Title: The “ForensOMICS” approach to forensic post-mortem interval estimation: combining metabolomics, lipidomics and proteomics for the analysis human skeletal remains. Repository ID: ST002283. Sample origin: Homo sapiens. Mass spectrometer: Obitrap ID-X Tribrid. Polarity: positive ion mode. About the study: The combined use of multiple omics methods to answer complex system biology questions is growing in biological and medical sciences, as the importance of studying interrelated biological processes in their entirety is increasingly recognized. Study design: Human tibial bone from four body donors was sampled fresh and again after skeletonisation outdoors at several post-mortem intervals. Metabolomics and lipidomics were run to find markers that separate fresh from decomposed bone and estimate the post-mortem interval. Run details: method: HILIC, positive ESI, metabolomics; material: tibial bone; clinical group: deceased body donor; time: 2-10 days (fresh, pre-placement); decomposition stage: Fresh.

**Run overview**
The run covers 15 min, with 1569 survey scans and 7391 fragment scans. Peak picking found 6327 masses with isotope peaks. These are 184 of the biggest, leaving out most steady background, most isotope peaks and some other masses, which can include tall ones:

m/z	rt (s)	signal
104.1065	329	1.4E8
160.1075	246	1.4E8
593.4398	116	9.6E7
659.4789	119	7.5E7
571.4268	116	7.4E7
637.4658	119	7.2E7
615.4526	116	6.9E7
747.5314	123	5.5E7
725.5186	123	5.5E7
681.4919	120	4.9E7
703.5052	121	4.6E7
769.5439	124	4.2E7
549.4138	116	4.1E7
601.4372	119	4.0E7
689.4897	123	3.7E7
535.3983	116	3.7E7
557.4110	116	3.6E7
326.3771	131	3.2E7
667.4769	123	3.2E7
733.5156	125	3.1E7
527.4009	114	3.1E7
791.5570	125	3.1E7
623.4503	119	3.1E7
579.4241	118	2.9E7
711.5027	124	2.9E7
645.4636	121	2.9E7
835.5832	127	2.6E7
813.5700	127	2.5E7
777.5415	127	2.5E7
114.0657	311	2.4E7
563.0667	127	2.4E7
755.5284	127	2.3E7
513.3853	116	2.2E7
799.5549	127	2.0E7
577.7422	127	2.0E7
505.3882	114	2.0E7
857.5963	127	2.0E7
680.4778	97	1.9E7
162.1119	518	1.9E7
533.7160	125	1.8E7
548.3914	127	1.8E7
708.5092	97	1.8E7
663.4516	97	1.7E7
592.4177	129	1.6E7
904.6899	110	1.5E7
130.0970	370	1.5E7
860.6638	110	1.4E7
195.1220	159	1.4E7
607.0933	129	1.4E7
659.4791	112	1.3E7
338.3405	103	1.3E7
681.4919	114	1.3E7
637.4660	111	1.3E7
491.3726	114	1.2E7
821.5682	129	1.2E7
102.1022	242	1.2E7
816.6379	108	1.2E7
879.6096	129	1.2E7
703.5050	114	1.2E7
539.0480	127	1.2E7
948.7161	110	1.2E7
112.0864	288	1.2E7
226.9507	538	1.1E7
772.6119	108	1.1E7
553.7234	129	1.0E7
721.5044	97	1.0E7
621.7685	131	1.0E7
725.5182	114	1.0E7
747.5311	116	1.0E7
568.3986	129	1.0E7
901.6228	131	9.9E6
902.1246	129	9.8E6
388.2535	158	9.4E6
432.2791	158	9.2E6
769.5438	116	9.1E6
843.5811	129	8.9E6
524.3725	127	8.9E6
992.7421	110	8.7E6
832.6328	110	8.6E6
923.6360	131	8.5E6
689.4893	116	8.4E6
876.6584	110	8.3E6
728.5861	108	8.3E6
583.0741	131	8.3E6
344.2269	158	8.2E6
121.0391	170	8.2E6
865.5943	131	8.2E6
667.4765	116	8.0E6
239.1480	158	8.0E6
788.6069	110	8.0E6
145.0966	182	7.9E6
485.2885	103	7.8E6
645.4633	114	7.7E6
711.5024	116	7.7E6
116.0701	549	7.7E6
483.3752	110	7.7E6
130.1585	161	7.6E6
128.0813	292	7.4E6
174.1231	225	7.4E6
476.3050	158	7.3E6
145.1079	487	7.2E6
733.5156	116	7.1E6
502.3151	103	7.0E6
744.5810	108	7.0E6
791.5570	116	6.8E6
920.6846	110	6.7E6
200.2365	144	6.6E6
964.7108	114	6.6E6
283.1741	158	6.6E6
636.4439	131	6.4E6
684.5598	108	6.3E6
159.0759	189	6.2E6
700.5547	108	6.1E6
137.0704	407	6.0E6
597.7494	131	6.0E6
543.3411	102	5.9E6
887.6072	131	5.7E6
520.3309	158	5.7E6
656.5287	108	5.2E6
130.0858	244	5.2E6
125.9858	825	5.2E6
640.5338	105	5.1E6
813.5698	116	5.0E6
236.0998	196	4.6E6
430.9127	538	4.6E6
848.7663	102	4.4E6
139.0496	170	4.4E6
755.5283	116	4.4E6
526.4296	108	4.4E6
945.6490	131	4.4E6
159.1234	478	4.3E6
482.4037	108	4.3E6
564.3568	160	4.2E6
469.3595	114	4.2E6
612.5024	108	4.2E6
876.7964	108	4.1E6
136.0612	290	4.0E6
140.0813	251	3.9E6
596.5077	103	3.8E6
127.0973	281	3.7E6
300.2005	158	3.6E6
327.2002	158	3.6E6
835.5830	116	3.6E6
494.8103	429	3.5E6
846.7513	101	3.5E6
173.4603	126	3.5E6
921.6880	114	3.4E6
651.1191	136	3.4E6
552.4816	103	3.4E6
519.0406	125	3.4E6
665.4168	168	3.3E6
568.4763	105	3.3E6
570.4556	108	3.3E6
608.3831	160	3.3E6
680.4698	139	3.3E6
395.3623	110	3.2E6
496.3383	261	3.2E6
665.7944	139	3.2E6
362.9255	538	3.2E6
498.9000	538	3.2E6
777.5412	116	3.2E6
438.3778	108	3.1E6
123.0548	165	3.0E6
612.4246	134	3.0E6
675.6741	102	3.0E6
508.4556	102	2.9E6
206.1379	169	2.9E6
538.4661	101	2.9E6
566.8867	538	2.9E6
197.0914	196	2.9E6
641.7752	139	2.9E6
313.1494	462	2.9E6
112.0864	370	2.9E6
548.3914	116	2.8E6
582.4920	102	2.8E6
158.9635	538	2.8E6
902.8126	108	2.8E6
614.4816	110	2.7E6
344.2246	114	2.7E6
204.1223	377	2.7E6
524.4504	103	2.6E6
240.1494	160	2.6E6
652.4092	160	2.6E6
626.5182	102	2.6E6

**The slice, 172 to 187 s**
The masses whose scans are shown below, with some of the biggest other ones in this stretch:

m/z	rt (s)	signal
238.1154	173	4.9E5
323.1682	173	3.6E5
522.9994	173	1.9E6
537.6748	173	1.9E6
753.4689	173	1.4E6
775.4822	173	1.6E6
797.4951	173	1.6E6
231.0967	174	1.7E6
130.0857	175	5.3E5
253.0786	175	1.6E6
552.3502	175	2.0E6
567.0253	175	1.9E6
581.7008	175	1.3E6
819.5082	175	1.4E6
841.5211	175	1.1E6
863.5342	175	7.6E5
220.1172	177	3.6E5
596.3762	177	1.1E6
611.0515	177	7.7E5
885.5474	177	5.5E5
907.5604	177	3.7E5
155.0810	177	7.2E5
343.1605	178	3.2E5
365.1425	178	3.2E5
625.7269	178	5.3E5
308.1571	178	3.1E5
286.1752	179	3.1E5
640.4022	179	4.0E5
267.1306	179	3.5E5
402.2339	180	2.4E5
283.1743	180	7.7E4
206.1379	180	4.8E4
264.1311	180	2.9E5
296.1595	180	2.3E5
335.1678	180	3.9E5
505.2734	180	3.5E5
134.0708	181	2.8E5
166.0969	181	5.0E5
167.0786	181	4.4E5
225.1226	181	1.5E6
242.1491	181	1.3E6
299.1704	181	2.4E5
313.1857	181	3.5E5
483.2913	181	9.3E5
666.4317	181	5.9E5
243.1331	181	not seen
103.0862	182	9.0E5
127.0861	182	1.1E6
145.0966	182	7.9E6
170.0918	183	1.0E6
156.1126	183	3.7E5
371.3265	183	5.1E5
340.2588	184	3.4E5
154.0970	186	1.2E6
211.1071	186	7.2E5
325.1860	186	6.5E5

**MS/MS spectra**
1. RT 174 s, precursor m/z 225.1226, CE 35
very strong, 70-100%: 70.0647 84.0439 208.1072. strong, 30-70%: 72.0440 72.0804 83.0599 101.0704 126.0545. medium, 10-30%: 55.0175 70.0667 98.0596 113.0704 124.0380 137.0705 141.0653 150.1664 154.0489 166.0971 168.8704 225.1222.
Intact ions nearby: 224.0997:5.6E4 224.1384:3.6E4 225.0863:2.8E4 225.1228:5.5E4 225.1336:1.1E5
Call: Best ion formula, uncertain: C11H17N2O3+. The spectrum may be mixed.
Assigned peaks:
  55.0175: C3H3O+
  70.0647: C4H8N+
  72.0440: C3H6NO+
  72.0804: C4H10N+
  83.0599: C4H7N2+
  84.0439: C4H6NO+
  98.0596: C5H8NO+
  101.0704: C4H9N2O+
  113.0704: C5H9N2O+
  124.0380: C6H6NO2+
  126.0545: C6H8NO2+ (C5H9NO lost)
  137.0705: C7H9N2O+ (C4H8O2 lost)
  141.0653: C6H9N2O2+ (C5H8O lost)
  154.0489: C7H8NO3+ (C4H9N lost)
  166.0971: C10H14O2+•
  225.1222: C11H17N2O3+ (precursor)

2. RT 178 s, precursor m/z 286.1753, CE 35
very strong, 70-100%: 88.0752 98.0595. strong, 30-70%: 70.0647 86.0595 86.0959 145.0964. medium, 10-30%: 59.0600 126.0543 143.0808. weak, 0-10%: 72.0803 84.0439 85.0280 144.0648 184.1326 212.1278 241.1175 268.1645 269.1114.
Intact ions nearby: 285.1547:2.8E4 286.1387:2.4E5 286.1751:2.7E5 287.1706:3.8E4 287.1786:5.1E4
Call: Ion C13H24N3O4+, likely [M+H]+ of C13H23N3O4; structure open.
Assigned peaks:
  59.0600: C2H7N2+
  70.0647: C4H8N+
  84.0439: C4H6NO+
  85.0280: C4H5O2+
  86.0595: C4H8NO+
  86.0959: C5H12N+
  88.0752: C4H10NO+
  98.0595: C5H8NO+
  126.0543: C6H8NO2+
  143.0808: C6H11N2O2+
  144.0648: C6H10NO3+
  145.0964: C6H13N2O2+
  184.1326: C10H18NO2+
  212.1278: C11H18NO3+ (C2H6N2O lost)
  268.1645: C13H22N3O3+ (H2O lost)

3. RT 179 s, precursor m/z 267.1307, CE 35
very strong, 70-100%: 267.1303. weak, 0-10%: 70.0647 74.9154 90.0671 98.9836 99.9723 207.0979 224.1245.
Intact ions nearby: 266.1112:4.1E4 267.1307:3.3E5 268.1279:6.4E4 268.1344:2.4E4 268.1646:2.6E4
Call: Best ion formula, uncertain: C11H20N2NaO4+. A better scan would help confirm this.
Assigned peaks:
  70.0647: C4H8N+
  207.0979: C10H16NaO3+ (CH4N2O lost)
  224.1245: C10H19NNaO3+ (HNCO lost)
  267.1303: C11H20N2NaO4+ (precursor)

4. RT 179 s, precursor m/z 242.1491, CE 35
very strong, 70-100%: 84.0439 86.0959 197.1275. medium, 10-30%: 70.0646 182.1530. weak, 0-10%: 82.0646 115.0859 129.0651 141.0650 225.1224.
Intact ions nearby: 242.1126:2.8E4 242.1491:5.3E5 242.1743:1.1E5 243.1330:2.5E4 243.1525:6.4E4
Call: Composition C11H20N3O3+; not identified further.
Assigned peaks:
  70.0646: C4H8N+
  84.0439: C4H6NO+
  86.0959: C5H12N+
  129.0651: C5H9N2O2+
  141.0650: C6H9N2O2+
  197.1275: C10H17N2O2+ (CH3NO lost)
  225.1224: C11H17N2O3+ (NH3 lost)

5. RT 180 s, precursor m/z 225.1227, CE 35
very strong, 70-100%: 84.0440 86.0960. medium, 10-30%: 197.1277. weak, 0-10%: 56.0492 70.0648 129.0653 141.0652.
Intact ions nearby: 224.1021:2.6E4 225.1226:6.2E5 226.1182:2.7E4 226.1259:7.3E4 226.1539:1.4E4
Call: Elutes with scan 4, and the two masses fit one molecule, C11H19N3O3, as [M+H]+ there and [M+H-NH3]+ here. That would make the ion C11H17N2O3+.
Assigned peaks:
  56.0492: C3H6N+
  70.0648: C4H8N+
  84.0440: C4H6NO+
  86.0960: C5H12N+
  129.0653: C5H9N2O2+ (C6H8O lost)
  141.0652: C6H9N2O2+ (C5H8O lost)
  197.1277: C10H17N2O2+ (CO lost)

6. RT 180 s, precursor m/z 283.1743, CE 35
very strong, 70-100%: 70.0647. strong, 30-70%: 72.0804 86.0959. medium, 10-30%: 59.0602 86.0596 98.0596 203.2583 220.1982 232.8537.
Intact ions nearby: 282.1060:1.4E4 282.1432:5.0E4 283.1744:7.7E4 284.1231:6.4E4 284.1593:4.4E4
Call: Unknown.

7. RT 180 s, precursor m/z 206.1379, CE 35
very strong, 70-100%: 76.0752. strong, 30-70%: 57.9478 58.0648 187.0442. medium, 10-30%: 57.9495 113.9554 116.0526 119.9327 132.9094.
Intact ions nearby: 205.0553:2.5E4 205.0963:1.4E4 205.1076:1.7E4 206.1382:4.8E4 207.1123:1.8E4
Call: Tentatively Dexpanthenol, CC(C)(CO)C(O)C(=O)NCCCO (C9H19NO4, [M+H]+). Much of the strong signal is not assigned to this ion.

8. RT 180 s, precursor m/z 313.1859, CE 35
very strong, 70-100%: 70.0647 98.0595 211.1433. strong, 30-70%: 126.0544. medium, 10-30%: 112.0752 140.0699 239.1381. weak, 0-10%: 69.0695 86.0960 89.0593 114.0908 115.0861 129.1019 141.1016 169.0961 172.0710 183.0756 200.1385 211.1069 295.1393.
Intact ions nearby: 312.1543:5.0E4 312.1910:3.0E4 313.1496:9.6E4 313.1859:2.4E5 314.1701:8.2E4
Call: Ion C14H25N4O4+, likely [M+H]+ of C14H24N4O4; structure open.
Structure candidates for C14H24N4O4 [M+H]+, most likely first:
  CC(C)CC(NC(=O)C1CCCN1C=O)C(=O)NCC(N)=O: 0.12
  CCC(C)C(NC(=O)C1CCCN1C=O)C(=O)NCC(N)=O (in silico): 0.04
  none of these: 0.84
Assigned peaks:
  70.0647: C4H8N+
  86.0960: C5H12N+
  98.0595: C5H8NO+
  112.0752: C6H10NO+
  114.0908: C6H12NO+
  115.0861: C5H11N2O+
  126.0544: C6H8NO2+
  129.1019: C6H13N2O+
  140.0699: C7H10NO2+
  169.0961: C8H13N2O2+
  172.0710: C6H10N3O3+
  183.0756: C8H11N2O3+
  211.1069: C10H15N2O3+
  211.1433: C11H19N2O2+
  239.1381: C12H19N2O3+ (C2H6N2O lost)

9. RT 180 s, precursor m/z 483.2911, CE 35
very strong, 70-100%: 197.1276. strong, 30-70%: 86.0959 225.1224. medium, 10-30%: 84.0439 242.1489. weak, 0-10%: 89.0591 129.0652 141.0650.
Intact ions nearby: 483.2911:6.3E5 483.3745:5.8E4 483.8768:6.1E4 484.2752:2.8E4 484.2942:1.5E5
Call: Comes out with scan 4, and together they fit one molecule, C11H19N3O3, as [M+H]+ there and [2M+H]+ here. The ion is then C22H39N6O6+.
Assigned peaks:
  84.0439: C4H6NO+
  86.0959: C5H12N+
  129.0652: C5H9N2O2+
  197.1276: C10H17N2O2+
  225.1224: C11H17N2O3+
  242.1489: C11H20N3O3+

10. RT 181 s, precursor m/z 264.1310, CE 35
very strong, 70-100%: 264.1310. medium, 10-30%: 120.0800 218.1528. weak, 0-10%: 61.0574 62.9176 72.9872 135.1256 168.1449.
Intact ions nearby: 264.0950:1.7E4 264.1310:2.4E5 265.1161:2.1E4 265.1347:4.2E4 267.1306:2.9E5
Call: Elutes with scan 4, and together they fit one molecule, C11H19N3O3, as [M+H]+ there and [M+Na]+ here. That would make the ion C11H19N3NaO3+.

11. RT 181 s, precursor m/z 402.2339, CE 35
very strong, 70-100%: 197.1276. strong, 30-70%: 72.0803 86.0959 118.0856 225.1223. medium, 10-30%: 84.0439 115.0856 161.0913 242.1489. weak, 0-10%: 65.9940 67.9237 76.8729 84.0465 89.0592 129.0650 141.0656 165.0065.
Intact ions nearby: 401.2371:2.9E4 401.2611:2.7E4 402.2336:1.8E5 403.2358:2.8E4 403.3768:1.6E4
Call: Unassigned.

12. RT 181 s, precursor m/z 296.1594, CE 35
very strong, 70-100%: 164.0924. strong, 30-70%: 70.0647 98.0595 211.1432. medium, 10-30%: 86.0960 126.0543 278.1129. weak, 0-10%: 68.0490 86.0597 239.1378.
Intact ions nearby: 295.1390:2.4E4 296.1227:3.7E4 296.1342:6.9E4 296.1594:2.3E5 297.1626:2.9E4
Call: Ion C14H22N3O4+, likely [M+H]+ of C14H21N3O4; structure open.
Assigned peaks:
  68.0490: C4H6N+
  70.0647: C4H8N+
  86.0597: C4H8NO+
  86.0960: C5H12N+
  98.0595: C5H8NO+
  126.0543: C6H8NO2+
  211.1432: C11H19N2O2+ (C3H3NO2 lost)
  239.1378: C12H19N2O3+ (C2H3NO lost)

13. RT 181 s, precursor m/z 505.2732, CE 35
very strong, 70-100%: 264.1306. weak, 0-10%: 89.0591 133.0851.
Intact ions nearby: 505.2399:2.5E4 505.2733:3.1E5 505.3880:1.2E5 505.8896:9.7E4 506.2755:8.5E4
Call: Comes out with scan 4, and together they fit one molecule, C11H19N3O3, as [M+H]+ there and [2M+Na]+ here. Tentatively CC(C)CC1NC(=O)C(CCC(N)=O)NC1=O or a related isomer (C11H19N3O3, [2M+Na]+). This ion alone may not settle the call.
Assigned peaks:
  264.1306: C11H19N3NaO3+

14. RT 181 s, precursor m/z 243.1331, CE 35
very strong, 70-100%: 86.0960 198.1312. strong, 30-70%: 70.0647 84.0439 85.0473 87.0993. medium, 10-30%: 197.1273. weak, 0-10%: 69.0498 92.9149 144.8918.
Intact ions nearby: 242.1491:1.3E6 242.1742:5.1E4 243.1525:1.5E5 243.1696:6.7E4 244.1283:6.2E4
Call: Best ion formula, uncertain: C11H19N2O4+.
Assigned peaks:
  70.0647: C4H8N+
  84.0439: C4H6NO+
  86.0960: C5H12N+
  197.1273: C10H17N2O2+ (CH2O2 lost)

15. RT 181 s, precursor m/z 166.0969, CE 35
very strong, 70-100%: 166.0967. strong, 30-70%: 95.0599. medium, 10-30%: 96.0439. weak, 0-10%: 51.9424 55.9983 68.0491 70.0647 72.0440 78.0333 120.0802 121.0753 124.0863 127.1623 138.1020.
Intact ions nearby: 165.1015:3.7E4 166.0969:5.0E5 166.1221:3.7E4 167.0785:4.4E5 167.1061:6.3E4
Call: Ion C8H12N3O+, likely [M+H]+ of C8H11N3O; structure open.
Assigned peaks:
  68.0491: C4H6N+ (C4H6N2O lost)
  70.0647: C4H8N+ (C4H4N2O lost)
  72.0440: C3H6NO+ (C5H6N2 lost)
  78.0333: C5H4N+ (C3H8N2O lost)
  95.0599: C5H7N2+ (C3H5NO lost)
  96.0439: C5H6NO+ (C3H6N2 lost)
  121.0753: C7H9N2+ (CH3NO lost)
  124.0863: C6H10N3+ (C2H2O lost)
  138.1020: C7H12N3+ (CO lost)
  166.0967: C8H12N3O+ (precursor)

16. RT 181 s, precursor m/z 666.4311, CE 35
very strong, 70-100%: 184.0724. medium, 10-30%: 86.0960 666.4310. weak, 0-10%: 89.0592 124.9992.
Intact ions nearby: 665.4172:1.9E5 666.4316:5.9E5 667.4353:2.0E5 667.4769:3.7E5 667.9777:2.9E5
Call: [M+H]+ of PC 25:1;O2, C33H64NO10P.
Assigned peaks:
  86.0960: C5H12N+
  124.9992: C2H6O4P+
  184.0724: C5H15NO4P+
  666.4310: C33H65NO10P+ (precursor)

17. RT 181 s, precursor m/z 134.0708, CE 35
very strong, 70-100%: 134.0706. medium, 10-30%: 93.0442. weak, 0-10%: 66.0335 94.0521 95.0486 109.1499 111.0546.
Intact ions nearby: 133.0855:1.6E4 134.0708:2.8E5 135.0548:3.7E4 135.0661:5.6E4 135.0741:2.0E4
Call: Composition C7H8N3+; not identified further.
Assigned peaks:
  66.0335: C4H4N+ (C3H4N2 lost)
  93.0442: C5H5N2+ (C2H3N lost)
  134.0706: C7H8N3+ (precursor)

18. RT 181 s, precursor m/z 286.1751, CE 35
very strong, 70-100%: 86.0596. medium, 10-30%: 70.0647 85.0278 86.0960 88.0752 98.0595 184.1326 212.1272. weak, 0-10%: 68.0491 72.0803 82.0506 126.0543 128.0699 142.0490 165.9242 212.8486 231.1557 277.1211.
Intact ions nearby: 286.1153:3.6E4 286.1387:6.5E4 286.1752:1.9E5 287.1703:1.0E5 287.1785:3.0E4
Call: Ion C13H24N3O4+, likely [M+H]+ of C13H23N3O4; structure open.
Assigned peaks:
  68.0491: C4H6N+
  70.0647: C4H8N+
  72.0803: C4H10N+
  85.0278: C4H5O2+
  86.0596: C4H8NO+
  86.0960: C5H12N+
  88.0752: C4H10NO+
  98.0595: C5H8NO+
  126.0543: C6H8NO2+
  128.0699: C6H10NO2+
  142.0490: C6H8NO3+
  184.1326: C10H18NO2+
  212.1272: C11H18NO3+ (C2H6N2O lost)

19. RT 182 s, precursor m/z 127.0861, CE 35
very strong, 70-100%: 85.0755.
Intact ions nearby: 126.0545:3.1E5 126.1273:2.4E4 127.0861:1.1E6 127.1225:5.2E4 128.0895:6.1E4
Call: Ion C6H11N2O+, likely [M+H]+ of C6H10N2O; structure open. A better scan would help confirm this.
Assigned peaks:
  85.0755: C4H9N2+ (C2H2O lost)

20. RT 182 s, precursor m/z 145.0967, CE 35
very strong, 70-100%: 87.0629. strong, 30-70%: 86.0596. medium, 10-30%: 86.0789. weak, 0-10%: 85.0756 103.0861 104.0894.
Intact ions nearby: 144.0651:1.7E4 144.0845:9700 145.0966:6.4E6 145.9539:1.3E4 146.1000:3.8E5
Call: Composition C6H13N2O2+; not identified further. May be an in-source fragment. Much of the strong signal is not assigned to this ion.

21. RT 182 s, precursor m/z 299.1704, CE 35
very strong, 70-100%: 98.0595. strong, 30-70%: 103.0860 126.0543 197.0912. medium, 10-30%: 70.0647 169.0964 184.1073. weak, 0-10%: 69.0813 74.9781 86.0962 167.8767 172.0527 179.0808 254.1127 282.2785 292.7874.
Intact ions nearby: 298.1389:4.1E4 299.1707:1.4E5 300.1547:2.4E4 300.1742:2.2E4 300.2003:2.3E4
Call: Ion C13H23N4O4+, likely [M+H]+ of C13H22N4O4; structure open.
Assigned peaks:
  70.0647: C4H8N+
  86.0962: C5H12N+
  98.0595: C5H8NO+
  103.0860: C4H11N2O+
  126.0543: C6H8NO2+
  169.0964: C8H13N2O2+
  179.0808: C9H11N2O2+
  184.1073: C8H14N3O2+
  197.0912: C9H13N2O3+
  254.1127: C11H16N3O4+ (C2H7N lost)

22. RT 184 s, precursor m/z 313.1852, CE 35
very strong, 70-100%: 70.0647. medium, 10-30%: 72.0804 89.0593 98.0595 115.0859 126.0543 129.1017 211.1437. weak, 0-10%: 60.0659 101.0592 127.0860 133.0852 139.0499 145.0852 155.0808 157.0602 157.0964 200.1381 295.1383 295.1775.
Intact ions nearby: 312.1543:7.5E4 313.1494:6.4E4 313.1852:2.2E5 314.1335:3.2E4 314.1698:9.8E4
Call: Best ion formula, uncertain: C14H25N4O4+. This ion alone may not settle the call.
Assigned peaks:
  70.0647: C4H8N+
  72.0804: C4H10N+
  98.0595: C5H8NO+
  101.0592: C5H9O2+
  115.0859: C5H11N2O+
  126.0543: C6H8NO2+
  127.0860: C6H11N2O+
  129.1017: C6H13N2O+
  139.0499: C6H7N2O2+
  145.0852: C7H13O3+
  155.0808: C7H11N2O2+
  157.0602: C6H9N2O3+
  157.0964: C7H13N2O2+
  200.1381: C9H18N3O2+
  211.1437: C11H19N2O2+

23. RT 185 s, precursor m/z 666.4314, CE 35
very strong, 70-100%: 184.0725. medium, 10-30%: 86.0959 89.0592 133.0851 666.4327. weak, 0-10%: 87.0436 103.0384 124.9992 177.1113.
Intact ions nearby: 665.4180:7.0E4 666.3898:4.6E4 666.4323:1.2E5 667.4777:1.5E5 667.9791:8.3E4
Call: Best ion formula, uncertain: C33H65NO10P+.
Assigned peaks:
  86.0959: C5H12N+
  87.0436: C4H7O2+
  89.0592: C4H9O2+
  103.0384: C4H7O3+
  124.9992: C2H6O4P+
  133.0851: C6H13O3+
  184.0725: C5H15NO4P+
  666.4327: C33H65NO10P+ (precursor)

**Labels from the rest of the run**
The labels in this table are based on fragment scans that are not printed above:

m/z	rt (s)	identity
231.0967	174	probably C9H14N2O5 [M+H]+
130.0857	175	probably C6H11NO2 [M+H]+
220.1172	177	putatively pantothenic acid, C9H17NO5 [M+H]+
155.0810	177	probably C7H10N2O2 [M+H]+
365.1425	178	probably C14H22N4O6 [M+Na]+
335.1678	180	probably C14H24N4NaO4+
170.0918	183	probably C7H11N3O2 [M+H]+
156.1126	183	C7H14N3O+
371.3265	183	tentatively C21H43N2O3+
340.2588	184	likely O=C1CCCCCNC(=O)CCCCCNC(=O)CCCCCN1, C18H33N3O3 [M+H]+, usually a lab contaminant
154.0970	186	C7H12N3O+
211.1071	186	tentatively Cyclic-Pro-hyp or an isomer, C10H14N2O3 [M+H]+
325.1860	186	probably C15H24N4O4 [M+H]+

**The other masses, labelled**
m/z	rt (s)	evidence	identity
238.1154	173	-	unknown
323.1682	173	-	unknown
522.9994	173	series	likely a PEG-type polymer or detergent, in a series 44.026 Da apart in neutral mass
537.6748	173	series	likely a PEG-type polymer or detergent, in a series 44.026 Da apart in neutral mass
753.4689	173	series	likely a PEG-type polymer or detergent, in a series 44.026 Da apart in neutral mass
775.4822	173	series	likely a PEG-type polymer or detergent, in a series 44.026 Da apart in neutral mass
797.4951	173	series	likely a PEG-type polymer or detergent, in a series 44.026 Da apart in neutral mass
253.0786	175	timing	probably [M+Na]+ of the molecule that gives 231.0967 (C9H14N2O5)
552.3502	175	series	likely a PEG-type polymer or detergent, in a series 44.026 Da apart in neutral mass
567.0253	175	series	likely a PEG-type polymer or detergent, in a series 44.026 Da apart in neutral mass
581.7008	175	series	likely a PEG-type polymer or detergent, in a series 44.026 Da apart in neutral mass
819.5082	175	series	likely a PEG-type polymer or detergent, in a series 44.026 Da apart in neutral mass
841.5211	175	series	likely a PEG-type polymer or detergent, in a series 44.026 Da apart in neutral mass
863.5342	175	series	likely a PEG-type polymer or detergent, in a series 44.026 Da apart in neutral mass
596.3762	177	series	likely a PEG-type polymer or detergent, in a series 44.026 Da apart in neutral mass
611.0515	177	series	likely a PEG-type polymer or detergent, in a series 44.026 Da apart in neutral mass
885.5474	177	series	likely a PEG-type polymer or detergent, in a series 44.026 Da apart in neutral mass
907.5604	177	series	likely a PEG-type polymer or detergent, in a series 44.026 Da apart in neutral mass
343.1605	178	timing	probably [M+H]+ of the molecule that gives 365.1425 (C14H22N4O6)
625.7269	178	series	likely a PEG-type polymer or detergent, in a series 44.026 Da apart in neutral mass
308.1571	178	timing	probably [M+Na]+ of the molecule that gives 286.1752 (C13H23N3O4)
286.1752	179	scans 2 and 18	probably C13H23N3O4 [M+H]+
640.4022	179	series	likely a PEG-type polymer or detergent, in a series 44.026 Da apart in neutral mass
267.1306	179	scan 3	tentatively C11H20N2NaO4+
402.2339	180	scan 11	unknown
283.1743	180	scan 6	unknown
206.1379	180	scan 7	tentatively Dexpanthenol, C9H19NO4 [M+H]+ (the spectrum may be mixed)
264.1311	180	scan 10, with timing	probably [M+Na]+ of the molecule that gives 505.2734 (tentatively CC(C)CC1NC(=O)C(CCC(N)=O)NC1=O or an isomer)
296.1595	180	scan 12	probably C14H21N3O4 [M+H]+
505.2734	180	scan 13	tentatively CC(C)CC1NC(=O)C(CCC(N)=O)NC1=O or an isomer, C11H19N3O3 [2M+Na]+
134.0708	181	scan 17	C7H8N3+
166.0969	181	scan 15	probably C8H11N3O [M+H]+
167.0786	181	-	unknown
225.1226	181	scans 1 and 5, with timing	probably [M+H-NH3]+ of the molecule that gives 505.2734 (tentatively CC(C)CC1NC(=O)C(CCC(N)=O)NC1=O or an isomer)
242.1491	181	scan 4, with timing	probably [M+H]+ of the molecule that gives 505.2734 (tentatively CC(C)CC1NC(=O)C(CCC(N)=O)NC1=O or an isomer)
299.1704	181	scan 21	probably C13H22N4O4 [M+H]+
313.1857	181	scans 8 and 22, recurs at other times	probably C14H24N4O4 [M+H]+ (perhaps background, or a peak's tail)
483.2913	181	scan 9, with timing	probably [2M+H]+ of the molecule that gives 505.2734 (tentatively CC(C)CC1NC(=O)C(CCC(N)=O)NC1=O or an isomer)
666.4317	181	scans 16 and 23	PC 25:1;O2, C33H64NO10P [M+H]+
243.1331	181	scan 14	tentatively C11H19N2O4+ (not in the survey scan, so doubtful)
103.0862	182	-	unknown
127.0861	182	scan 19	probably C6H10N2O [M+H]+
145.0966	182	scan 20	probably C6H13N2O2+ (the spectrum may be mixed)

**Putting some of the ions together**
- At 174 s, 2 masses probably come from one molecule, C9H14N2O5: 231.0967 [M+H]+ and 253.0786 [M+Na]+.
- At 178 s, 2 masses probably come from one molecule, C14H22N4O6: 365.1425 [M+Na]+ and 343.1605 [M+H]+.
- At 179 s, 2 masses probably come from one molecule, C13H23N3O4: 286.1752 [M+H]+ and 308.1571 [M+Na]+.
- At 180 s, 5 masses probably come from one molecule, tentatively CC(C)CC1NC(=O)C(CCC(N)=O)NC1=O or an isomer (C11H19N3O3): 505.2734 [2M+Na]+, 242.1491 [M+H]+, 264.1311 [M+Na]+, 483.2913 [2M+H]+ and 225.1226 [M+H-NH3]+.